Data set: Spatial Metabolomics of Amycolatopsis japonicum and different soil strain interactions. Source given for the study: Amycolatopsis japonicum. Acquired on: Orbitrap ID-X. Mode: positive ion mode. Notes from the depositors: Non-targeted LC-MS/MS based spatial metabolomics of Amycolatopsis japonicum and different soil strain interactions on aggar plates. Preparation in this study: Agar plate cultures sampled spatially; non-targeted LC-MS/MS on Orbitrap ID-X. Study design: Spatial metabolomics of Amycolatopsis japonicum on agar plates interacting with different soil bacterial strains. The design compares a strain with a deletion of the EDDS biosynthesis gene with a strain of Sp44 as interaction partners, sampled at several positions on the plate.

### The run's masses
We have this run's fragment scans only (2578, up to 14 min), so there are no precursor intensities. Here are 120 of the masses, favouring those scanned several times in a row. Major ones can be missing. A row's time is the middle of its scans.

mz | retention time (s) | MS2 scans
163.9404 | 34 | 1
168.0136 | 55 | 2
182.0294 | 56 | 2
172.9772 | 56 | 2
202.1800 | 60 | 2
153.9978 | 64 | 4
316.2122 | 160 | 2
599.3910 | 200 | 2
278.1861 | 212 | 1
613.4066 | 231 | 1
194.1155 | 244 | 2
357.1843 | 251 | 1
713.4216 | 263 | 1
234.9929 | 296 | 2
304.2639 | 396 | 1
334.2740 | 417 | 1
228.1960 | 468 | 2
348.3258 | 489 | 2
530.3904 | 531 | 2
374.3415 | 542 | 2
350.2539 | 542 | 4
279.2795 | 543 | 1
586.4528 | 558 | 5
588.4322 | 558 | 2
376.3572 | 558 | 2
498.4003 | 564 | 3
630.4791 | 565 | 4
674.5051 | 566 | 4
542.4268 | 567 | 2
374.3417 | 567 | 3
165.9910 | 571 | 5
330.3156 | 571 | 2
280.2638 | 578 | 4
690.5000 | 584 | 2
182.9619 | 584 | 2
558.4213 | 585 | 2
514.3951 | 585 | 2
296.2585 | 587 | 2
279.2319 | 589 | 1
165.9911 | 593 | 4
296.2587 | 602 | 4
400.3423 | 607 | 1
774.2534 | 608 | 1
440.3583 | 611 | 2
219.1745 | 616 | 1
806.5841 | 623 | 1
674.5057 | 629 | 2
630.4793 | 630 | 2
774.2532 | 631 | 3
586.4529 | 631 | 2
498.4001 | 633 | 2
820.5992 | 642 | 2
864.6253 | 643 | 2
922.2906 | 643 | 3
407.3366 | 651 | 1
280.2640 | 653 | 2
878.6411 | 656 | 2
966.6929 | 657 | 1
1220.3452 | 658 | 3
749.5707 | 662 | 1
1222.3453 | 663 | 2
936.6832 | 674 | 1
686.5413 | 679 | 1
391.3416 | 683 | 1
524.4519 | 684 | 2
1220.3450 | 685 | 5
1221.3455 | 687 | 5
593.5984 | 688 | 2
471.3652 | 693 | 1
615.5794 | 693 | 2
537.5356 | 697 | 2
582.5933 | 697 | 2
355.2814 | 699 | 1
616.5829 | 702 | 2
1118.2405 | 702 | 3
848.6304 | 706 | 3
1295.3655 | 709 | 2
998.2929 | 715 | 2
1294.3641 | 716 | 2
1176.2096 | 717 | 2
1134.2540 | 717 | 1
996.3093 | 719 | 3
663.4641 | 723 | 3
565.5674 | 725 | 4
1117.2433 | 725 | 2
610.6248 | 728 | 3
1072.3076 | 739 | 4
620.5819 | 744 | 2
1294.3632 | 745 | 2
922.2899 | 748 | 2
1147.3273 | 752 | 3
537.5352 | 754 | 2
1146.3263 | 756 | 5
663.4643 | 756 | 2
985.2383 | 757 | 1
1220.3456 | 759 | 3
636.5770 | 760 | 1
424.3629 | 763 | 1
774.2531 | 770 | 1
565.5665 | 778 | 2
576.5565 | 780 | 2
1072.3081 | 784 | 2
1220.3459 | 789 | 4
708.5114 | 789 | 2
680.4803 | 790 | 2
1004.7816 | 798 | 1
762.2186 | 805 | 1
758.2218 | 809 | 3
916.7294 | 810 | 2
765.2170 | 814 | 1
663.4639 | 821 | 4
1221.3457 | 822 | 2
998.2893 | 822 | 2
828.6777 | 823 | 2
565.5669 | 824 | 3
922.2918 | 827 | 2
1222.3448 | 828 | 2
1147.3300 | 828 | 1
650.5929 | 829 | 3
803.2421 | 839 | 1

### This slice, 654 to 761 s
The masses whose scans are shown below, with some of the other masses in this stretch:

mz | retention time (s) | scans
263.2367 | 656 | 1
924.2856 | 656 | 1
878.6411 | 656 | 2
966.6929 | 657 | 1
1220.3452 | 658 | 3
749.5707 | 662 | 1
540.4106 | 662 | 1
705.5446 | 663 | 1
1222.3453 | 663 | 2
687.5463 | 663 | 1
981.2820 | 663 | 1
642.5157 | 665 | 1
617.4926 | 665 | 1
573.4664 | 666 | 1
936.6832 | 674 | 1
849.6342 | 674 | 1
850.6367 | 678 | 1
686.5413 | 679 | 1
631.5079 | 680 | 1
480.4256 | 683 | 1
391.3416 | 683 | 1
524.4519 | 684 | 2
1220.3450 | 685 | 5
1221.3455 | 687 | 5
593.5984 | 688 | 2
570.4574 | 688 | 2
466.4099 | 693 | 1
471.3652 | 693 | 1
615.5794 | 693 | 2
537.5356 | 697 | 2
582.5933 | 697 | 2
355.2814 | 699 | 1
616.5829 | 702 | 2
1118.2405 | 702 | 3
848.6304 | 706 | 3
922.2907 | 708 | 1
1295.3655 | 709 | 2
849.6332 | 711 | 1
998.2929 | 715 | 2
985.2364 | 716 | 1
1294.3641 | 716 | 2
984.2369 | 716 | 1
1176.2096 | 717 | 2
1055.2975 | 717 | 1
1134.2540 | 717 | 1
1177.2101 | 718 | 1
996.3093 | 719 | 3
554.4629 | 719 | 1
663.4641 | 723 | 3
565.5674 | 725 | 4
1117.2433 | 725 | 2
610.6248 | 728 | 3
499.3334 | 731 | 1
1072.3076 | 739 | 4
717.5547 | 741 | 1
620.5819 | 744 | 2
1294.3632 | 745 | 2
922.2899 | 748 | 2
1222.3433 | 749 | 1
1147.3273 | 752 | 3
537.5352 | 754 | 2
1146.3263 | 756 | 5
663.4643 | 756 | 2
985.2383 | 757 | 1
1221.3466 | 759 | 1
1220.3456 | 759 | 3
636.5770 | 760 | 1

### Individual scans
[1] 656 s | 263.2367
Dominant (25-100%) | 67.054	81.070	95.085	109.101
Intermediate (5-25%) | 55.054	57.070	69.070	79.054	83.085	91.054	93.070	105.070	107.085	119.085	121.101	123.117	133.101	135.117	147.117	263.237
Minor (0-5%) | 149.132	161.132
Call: The ion is C18H31O+.
Annotated peaks:
  55.054: C4H7+
  57.070: C4H9+
  67.054: C5H7+ (loss of C13H24O)
  69.070: C5H9+ (loss of C13H22O)
  79.054: C6H7+ (loss of C12H24O)
  81.070: C6H9+ (loss of C12H22O)
  83.085: C6H11+ (loss of C12H20O)
  91.054: C7H7+ (loss of C11H24O)
  93.070: C7H9+ (loss of C11H22O)
  95.085: C7H11+ (loss of C11H20O)
  105.070: C8H9+ (loss of C10H22O)
  107.085: C8H11+ (loss of C10H20O)
  109.101: C8H13+ (loss of C10H18O)
  119.085: C9H11+ (loss of C9H20O)
  121.101: C9H13+ (loss of C9H18O)
  123.117: C9H15+ (loss of C9H16O)
  135.117: C10H15+ (loss of C8H16O)
  147.117: C11H15+ (loss of C7H16O)
  149.132: C11H17+ (loss of C7H14O)
  161.132: C12H17+ (loss of C6H14O)
  263.237: C18H31O+ precursor

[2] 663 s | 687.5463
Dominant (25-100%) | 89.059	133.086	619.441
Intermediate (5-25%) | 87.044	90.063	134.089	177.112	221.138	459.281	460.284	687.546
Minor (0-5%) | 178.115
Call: Ion C35H76NO11+, likely [M+NH4]+ of C35H72O11; structure open. The selected precursor is its M+1 isotope peak.

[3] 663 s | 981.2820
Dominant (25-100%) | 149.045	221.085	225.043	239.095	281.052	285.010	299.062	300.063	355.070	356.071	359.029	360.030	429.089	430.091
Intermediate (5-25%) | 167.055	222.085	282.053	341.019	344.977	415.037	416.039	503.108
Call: Low-mass fragments fit 149.045 C5H9O5+. No formula scored well. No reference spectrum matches.

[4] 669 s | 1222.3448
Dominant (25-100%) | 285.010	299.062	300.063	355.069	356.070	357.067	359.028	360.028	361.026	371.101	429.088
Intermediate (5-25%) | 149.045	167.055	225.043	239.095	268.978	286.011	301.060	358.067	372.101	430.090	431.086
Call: Reads as siloxane background ion.

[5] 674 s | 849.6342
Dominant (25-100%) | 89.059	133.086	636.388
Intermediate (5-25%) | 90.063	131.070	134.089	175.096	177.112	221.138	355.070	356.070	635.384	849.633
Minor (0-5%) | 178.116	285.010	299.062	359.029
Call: Low-mass fragments fit 131.070 C6H11O3+, 89.059 C4H9O2+. No formula scored well. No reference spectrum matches.

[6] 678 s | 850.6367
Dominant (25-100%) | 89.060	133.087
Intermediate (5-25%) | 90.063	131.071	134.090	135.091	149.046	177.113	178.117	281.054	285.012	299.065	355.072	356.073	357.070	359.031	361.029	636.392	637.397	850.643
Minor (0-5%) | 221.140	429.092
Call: Low-mass fragments fit 149.046 C6H5N4O+, 89.060 C4H9O2+. No formula scored well. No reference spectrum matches.

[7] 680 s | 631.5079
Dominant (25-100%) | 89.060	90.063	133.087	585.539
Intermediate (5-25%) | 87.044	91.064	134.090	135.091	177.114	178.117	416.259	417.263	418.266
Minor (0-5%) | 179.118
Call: Low-mass fragments fit 89.060 C4H9O2+, 87.044 C4H7O2+. No formula scored well. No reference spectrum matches.

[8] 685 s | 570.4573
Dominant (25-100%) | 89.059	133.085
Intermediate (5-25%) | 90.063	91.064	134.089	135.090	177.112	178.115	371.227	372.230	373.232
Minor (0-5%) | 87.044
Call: Tentative composition C29H64NO9+. The call may need more than this one scan.
Annotated peaks:
  87.044: C4H7O2+
  89.059: C4H9O2+
  371.227: C16H35O9+ (loss of C13H29N)

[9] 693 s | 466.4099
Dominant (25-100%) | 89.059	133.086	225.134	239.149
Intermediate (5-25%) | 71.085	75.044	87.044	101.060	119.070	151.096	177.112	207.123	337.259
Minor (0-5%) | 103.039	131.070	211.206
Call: [M+NH4]+ of C25H52O6; a weak lead is CCCCCCCCCCCCCCCOCCOCCOCCOCCOCCO or something close to it.
Annotated peaks:
  71.085: C5H11+
  75.044: C3H7O2+
  87.044: C4H7O2+
  101.060: C5H9O2+
  119.070: C5H11O3+
  151.096: C6H15O4+
  225.134: C9H21O6+
  239.149: C10H23O6+

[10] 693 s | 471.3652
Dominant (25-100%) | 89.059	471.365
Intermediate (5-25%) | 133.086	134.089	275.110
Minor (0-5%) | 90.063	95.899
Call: Comes out with scan 9, and the two masses fit one molecule, C25H52O6, as [M+NH4]+ there and [M+Na]+ here. That would make the ion C25H52NaO6+.

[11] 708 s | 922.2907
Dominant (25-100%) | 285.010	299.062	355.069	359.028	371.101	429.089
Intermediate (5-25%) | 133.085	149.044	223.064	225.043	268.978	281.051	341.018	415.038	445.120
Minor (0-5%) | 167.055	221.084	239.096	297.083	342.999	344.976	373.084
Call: Low-mass fragments fit 149.044 C5H9O5+. No formula scored well. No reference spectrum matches.

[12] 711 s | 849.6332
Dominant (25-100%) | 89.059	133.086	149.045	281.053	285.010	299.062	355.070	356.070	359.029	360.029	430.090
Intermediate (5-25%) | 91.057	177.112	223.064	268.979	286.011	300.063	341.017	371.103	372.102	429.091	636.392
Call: Low-mass fragments fit 89.059 C4H9O2+. No formula scored well. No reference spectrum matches.

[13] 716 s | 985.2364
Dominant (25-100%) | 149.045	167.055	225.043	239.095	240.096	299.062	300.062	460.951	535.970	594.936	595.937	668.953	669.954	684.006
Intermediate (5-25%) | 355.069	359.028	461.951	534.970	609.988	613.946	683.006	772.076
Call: Reads as siloxane background ion.

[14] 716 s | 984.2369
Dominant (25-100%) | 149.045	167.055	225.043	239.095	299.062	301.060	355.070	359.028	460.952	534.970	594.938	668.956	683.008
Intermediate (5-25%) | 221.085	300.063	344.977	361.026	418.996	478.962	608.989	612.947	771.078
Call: Reads as siloxane background ion.

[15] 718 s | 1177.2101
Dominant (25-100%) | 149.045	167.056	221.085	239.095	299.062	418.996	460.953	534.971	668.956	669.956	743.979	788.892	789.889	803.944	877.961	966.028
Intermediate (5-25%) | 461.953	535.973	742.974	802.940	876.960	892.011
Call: Low-mass fragments fit 167.056 C6H7N4O2+, 149.045 C5H9O5+. No formula scored well. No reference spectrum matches.

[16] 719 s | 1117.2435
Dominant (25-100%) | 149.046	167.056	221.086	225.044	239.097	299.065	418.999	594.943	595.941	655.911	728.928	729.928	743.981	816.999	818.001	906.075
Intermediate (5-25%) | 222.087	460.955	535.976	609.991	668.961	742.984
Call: Low-mass fragments fit 167.056 C6H7N4O2+, 149.046 C6H5N4O+. No formula scored well. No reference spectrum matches.

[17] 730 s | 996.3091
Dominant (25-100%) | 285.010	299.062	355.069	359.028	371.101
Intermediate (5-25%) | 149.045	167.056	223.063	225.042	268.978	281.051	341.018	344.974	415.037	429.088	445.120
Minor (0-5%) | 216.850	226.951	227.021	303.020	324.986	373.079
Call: Low-mass fragments fit 167.056 C6H7N4O2+, 149.045 C5H9O5+. No formula scored well. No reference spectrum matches.

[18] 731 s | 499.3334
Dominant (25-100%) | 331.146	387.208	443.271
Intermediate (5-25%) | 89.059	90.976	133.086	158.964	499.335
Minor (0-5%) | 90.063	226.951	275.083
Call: Tentative composition C31H48O3P+.
Annotated peaks:
  275.083: C15H16O3P+
  331.146: C19H24O3P+ (loss of C12H24)
  387.208: C23H32O3P+ (loss of C8H16)
  443.271: C27H40O3P+ (loss of C4H8)
  499.335: C31H48O3P+ precursor

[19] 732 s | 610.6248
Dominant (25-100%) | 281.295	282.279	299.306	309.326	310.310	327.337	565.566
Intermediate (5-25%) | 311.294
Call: The ion is C38H80N3O2+. Another ion of the same compound would help confirm this.
Annotated peaks:
  281.295: C18H37N2+
  282.279: C18H36NO+
  299.306: C18H39N2O+
  309.326: C20H41N2+
  310.310: C20H40NO+
  311.294: C20H39O2+
  327.337: C20H43N2O+
  565.566: C36H73N2O2+ (loss of C2H7N)

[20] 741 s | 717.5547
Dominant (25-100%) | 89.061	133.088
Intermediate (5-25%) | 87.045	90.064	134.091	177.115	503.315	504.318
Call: Tentative composition C36H78NO12+. The selected precursor is its M+1 isotope peak.

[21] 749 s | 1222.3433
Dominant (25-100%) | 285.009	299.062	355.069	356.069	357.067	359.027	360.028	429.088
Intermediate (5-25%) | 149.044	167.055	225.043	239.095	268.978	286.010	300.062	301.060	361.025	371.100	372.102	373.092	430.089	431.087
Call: Reads as siloxane background ion.

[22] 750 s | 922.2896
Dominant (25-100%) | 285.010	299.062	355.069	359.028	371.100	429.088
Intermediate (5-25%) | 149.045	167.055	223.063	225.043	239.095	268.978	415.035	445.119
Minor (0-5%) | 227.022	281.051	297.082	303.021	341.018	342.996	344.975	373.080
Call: Reads as siloxane background ion.

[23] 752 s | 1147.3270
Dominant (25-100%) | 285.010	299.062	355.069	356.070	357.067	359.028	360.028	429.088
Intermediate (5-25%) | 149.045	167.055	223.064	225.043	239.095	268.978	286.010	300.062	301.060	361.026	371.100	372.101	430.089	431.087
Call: Reads as siloxane background ion.

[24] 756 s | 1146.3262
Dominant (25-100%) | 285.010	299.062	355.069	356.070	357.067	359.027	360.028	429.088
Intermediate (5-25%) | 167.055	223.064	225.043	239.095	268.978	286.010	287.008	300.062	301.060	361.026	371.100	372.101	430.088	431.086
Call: Reads as siloxane background ion.

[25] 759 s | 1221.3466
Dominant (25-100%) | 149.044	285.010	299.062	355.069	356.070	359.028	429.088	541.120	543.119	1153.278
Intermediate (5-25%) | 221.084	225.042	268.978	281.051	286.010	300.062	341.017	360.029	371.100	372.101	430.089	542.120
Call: Losses from the precursor: C5H8 to 1153.278. Low-mass fragments fit 149.044 C5H9O5+. No formula scored well. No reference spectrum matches.

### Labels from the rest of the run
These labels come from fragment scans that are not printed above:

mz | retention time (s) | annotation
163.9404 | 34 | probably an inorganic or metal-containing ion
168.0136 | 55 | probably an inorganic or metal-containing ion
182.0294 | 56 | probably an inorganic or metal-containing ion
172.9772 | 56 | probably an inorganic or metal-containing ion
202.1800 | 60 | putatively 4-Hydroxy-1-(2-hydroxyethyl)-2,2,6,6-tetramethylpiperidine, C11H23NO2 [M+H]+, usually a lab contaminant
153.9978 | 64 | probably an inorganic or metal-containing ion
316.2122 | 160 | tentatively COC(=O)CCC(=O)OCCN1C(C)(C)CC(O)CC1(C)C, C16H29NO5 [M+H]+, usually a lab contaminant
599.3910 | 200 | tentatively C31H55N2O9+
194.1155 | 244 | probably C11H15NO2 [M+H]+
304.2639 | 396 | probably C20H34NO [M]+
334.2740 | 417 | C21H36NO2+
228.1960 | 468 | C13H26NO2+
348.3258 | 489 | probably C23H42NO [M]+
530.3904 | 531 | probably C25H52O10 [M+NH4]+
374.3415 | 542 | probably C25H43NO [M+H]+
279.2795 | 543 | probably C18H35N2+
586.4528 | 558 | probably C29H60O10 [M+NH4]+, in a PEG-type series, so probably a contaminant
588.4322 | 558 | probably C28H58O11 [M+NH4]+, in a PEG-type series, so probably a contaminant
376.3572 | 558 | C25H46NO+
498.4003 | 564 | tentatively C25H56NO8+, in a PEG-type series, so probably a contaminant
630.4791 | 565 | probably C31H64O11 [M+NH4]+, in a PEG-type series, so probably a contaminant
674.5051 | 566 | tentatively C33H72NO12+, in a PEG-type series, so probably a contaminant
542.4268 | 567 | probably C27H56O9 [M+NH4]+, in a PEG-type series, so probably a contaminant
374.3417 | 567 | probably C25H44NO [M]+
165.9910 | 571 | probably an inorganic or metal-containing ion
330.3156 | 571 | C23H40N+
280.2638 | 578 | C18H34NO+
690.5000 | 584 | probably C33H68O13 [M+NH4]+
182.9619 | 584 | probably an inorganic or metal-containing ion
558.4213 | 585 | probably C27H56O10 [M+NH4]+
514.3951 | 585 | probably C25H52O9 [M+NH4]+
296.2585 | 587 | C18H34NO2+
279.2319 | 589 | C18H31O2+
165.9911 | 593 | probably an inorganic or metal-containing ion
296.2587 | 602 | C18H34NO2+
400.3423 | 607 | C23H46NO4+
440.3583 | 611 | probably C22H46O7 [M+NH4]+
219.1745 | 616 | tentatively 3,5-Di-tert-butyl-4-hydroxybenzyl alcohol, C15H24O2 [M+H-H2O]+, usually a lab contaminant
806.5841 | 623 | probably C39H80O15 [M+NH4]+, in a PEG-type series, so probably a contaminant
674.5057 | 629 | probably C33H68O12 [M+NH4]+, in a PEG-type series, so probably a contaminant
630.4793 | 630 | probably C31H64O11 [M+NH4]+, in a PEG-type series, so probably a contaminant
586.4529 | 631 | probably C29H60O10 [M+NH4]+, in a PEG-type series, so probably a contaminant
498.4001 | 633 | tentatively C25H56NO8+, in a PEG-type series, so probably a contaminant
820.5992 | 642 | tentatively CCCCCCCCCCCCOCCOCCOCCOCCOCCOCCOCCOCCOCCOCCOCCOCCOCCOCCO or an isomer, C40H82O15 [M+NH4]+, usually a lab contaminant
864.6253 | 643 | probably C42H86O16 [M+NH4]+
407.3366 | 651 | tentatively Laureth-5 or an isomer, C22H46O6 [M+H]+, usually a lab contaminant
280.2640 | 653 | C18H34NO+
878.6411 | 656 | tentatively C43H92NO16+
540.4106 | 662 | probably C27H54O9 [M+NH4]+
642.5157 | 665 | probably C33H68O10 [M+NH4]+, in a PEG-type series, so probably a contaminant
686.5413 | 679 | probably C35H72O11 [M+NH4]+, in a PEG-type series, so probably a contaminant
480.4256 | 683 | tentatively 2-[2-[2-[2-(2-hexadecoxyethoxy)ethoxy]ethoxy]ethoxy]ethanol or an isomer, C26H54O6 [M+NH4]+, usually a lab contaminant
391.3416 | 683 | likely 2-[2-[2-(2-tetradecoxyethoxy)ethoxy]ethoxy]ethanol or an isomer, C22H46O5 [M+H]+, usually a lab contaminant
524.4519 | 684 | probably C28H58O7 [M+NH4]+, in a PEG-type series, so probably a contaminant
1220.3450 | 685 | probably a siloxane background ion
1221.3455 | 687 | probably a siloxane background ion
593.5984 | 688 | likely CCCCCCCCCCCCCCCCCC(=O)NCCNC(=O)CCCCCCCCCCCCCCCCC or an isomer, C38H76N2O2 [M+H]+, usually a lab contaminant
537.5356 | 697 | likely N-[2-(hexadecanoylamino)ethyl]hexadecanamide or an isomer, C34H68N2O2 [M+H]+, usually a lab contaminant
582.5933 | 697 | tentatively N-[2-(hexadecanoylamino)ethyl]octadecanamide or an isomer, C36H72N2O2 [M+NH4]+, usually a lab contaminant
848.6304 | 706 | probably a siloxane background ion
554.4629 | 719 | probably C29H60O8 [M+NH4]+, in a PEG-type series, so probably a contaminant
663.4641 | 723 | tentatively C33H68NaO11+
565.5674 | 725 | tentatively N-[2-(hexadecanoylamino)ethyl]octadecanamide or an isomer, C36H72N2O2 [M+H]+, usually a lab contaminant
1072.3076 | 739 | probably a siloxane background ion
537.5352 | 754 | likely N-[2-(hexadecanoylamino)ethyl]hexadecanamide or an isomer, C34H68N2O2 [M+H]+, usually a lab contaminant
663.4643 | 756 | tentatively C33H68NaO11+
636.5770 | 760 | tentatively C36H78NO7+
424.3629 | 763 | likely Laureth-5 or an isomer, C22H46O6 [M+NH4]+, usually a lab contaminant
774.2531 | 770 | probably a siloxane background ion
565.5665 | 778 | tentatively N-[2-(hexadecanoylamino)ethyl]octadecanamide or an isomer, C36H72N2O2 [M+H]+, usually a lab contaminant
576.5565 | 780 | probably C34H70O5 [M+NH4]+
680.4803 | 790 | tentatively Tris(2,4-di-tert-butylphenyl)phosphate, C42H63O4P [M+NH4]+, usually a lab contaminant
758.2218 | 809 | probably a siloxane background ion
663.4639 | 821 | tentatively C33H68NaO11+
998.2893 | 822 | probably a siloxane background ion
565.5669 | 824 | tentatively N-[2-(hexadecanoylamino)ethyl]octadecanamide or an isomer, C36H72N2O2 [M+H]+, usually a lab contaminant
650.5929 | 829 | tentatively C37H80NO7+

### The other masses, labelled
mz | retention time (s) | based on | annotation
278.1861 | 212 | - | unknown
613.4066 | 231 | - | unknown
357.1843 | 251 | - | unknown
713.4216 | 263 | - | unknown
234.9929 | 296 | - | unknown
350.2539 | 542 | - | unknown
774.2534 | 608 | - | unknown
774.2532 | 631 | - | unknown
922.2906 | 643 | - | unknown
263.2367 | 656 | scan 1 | C18H31O+
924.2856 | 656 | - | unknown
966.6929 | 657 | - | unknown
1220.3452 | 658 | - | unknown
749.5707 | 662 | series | probably a PEG-type polymer or detergent, in a series with steps of C2H4O
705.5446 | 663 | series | probably a PEG-type polymer or detergent, in a series with steps of C2H4O
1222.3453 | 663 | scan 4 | probably a siloxane background ion
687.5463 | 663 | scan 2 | perhaps an isotope peak of C35H76NO11+
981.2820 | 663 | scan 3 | unknown
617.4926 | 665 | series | probably a PEG-type polymer or detergent, in a series with steps of C2H4O
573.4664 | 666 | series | probably a PEG-type polymer or detergent, in a series with steps of C2H4O
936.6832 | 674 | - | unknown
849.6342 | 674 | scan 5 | unknown
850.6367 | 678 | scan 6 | unknown
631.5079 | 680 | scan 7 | unknown
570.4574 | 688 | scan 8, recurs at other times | tentatively C29H64NO9+ (perhaps background, or a peak's tail)
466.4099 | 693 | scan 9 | tentatively CCCCCCCCCCCCCCCOCCOCCOCCOCCOCCO or an isomer, C25H52O6 [M+NH4]+, usually a lab contaminant
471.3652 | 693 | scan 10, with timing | probably [M+Na]+ of the molecule that gives 466.4099 (tentatively CCCCCCCCCCCCCCCOCCOCCOCCOCCOCCO or an isomer), usually a lab contaminant
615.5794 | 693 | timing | probably [M+Na]+ of the molecule that gives 593.5984 (C38H76N2O2), usually a lab contaminant
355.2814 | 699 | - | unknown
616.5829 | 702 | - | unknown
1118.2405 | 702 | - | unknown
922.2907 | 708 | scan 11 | unknown
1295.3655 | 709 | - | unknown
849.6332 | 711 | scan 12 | unknown
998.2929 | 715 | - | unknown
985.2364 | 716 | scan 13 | probably a siloxane background ion
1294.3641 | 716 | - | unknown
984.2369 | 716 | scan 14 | probably a siloxane background ion
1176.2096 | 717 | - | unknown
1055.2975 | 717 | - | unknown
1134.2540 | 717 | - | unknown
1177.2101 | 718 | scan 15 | unknown
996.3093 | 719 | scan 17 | unknown
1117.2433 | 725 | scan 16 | unknown
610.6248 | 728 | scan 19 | probably C38H80N3O2+
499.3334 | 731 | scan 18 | tentatively C31H48O3P+
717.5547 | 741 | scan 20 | perhaps an isotope peak of C36H78NO12+
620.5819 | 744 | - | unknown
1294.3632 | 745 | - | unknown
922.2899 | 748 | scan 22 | probably a siloxane background ion
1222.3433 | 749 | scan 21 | probably a siloxane background ion
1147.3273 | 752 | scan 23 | probably a siloxane background ion
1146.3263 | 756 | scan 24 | probably a siloxane background ion
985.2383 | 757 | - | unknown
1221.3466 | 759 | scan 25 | unknown
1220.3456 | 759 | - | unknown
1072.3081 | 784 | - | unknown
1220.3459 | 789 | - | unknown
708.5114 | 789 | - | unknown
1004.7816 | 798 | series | probably a PEG-type polymer or detergent, in a series with steps of C2H4O
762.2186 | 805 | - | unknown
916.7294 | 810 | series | probably a PEG-type polymer or detergent, in a series with steps of C2H4O
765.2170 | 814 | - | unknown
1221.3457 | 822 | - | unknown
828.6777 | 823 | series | probably a PEG-type polymer or detergent, in a series with steps of C2H4O
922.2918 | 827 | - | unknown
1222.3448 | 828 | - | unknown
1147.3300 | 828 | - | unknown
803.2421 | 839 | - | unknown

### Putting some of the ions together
- At 688 s, 2 masses probably come from one molecule, likely CCCCCCCCCCCCCCCCCC(=O)NCCNC(=O)CCCCCCCCCCCCCCCCC or an isomer (C38H76N2O2), usually a lab contaminant: 593.5984 [M+H]+ and 615.5794 [M+Na]+.
- At 693 s, 2 masses probably come from one molecule, tentatively CCCCCCCCCCCCCCCOCCOCCOCCOCCOCCO or an isomer (C25H52O6), usually a lab contaminant: 466.4099 [M+NH4]+ and 471.3652 [M+Na]+.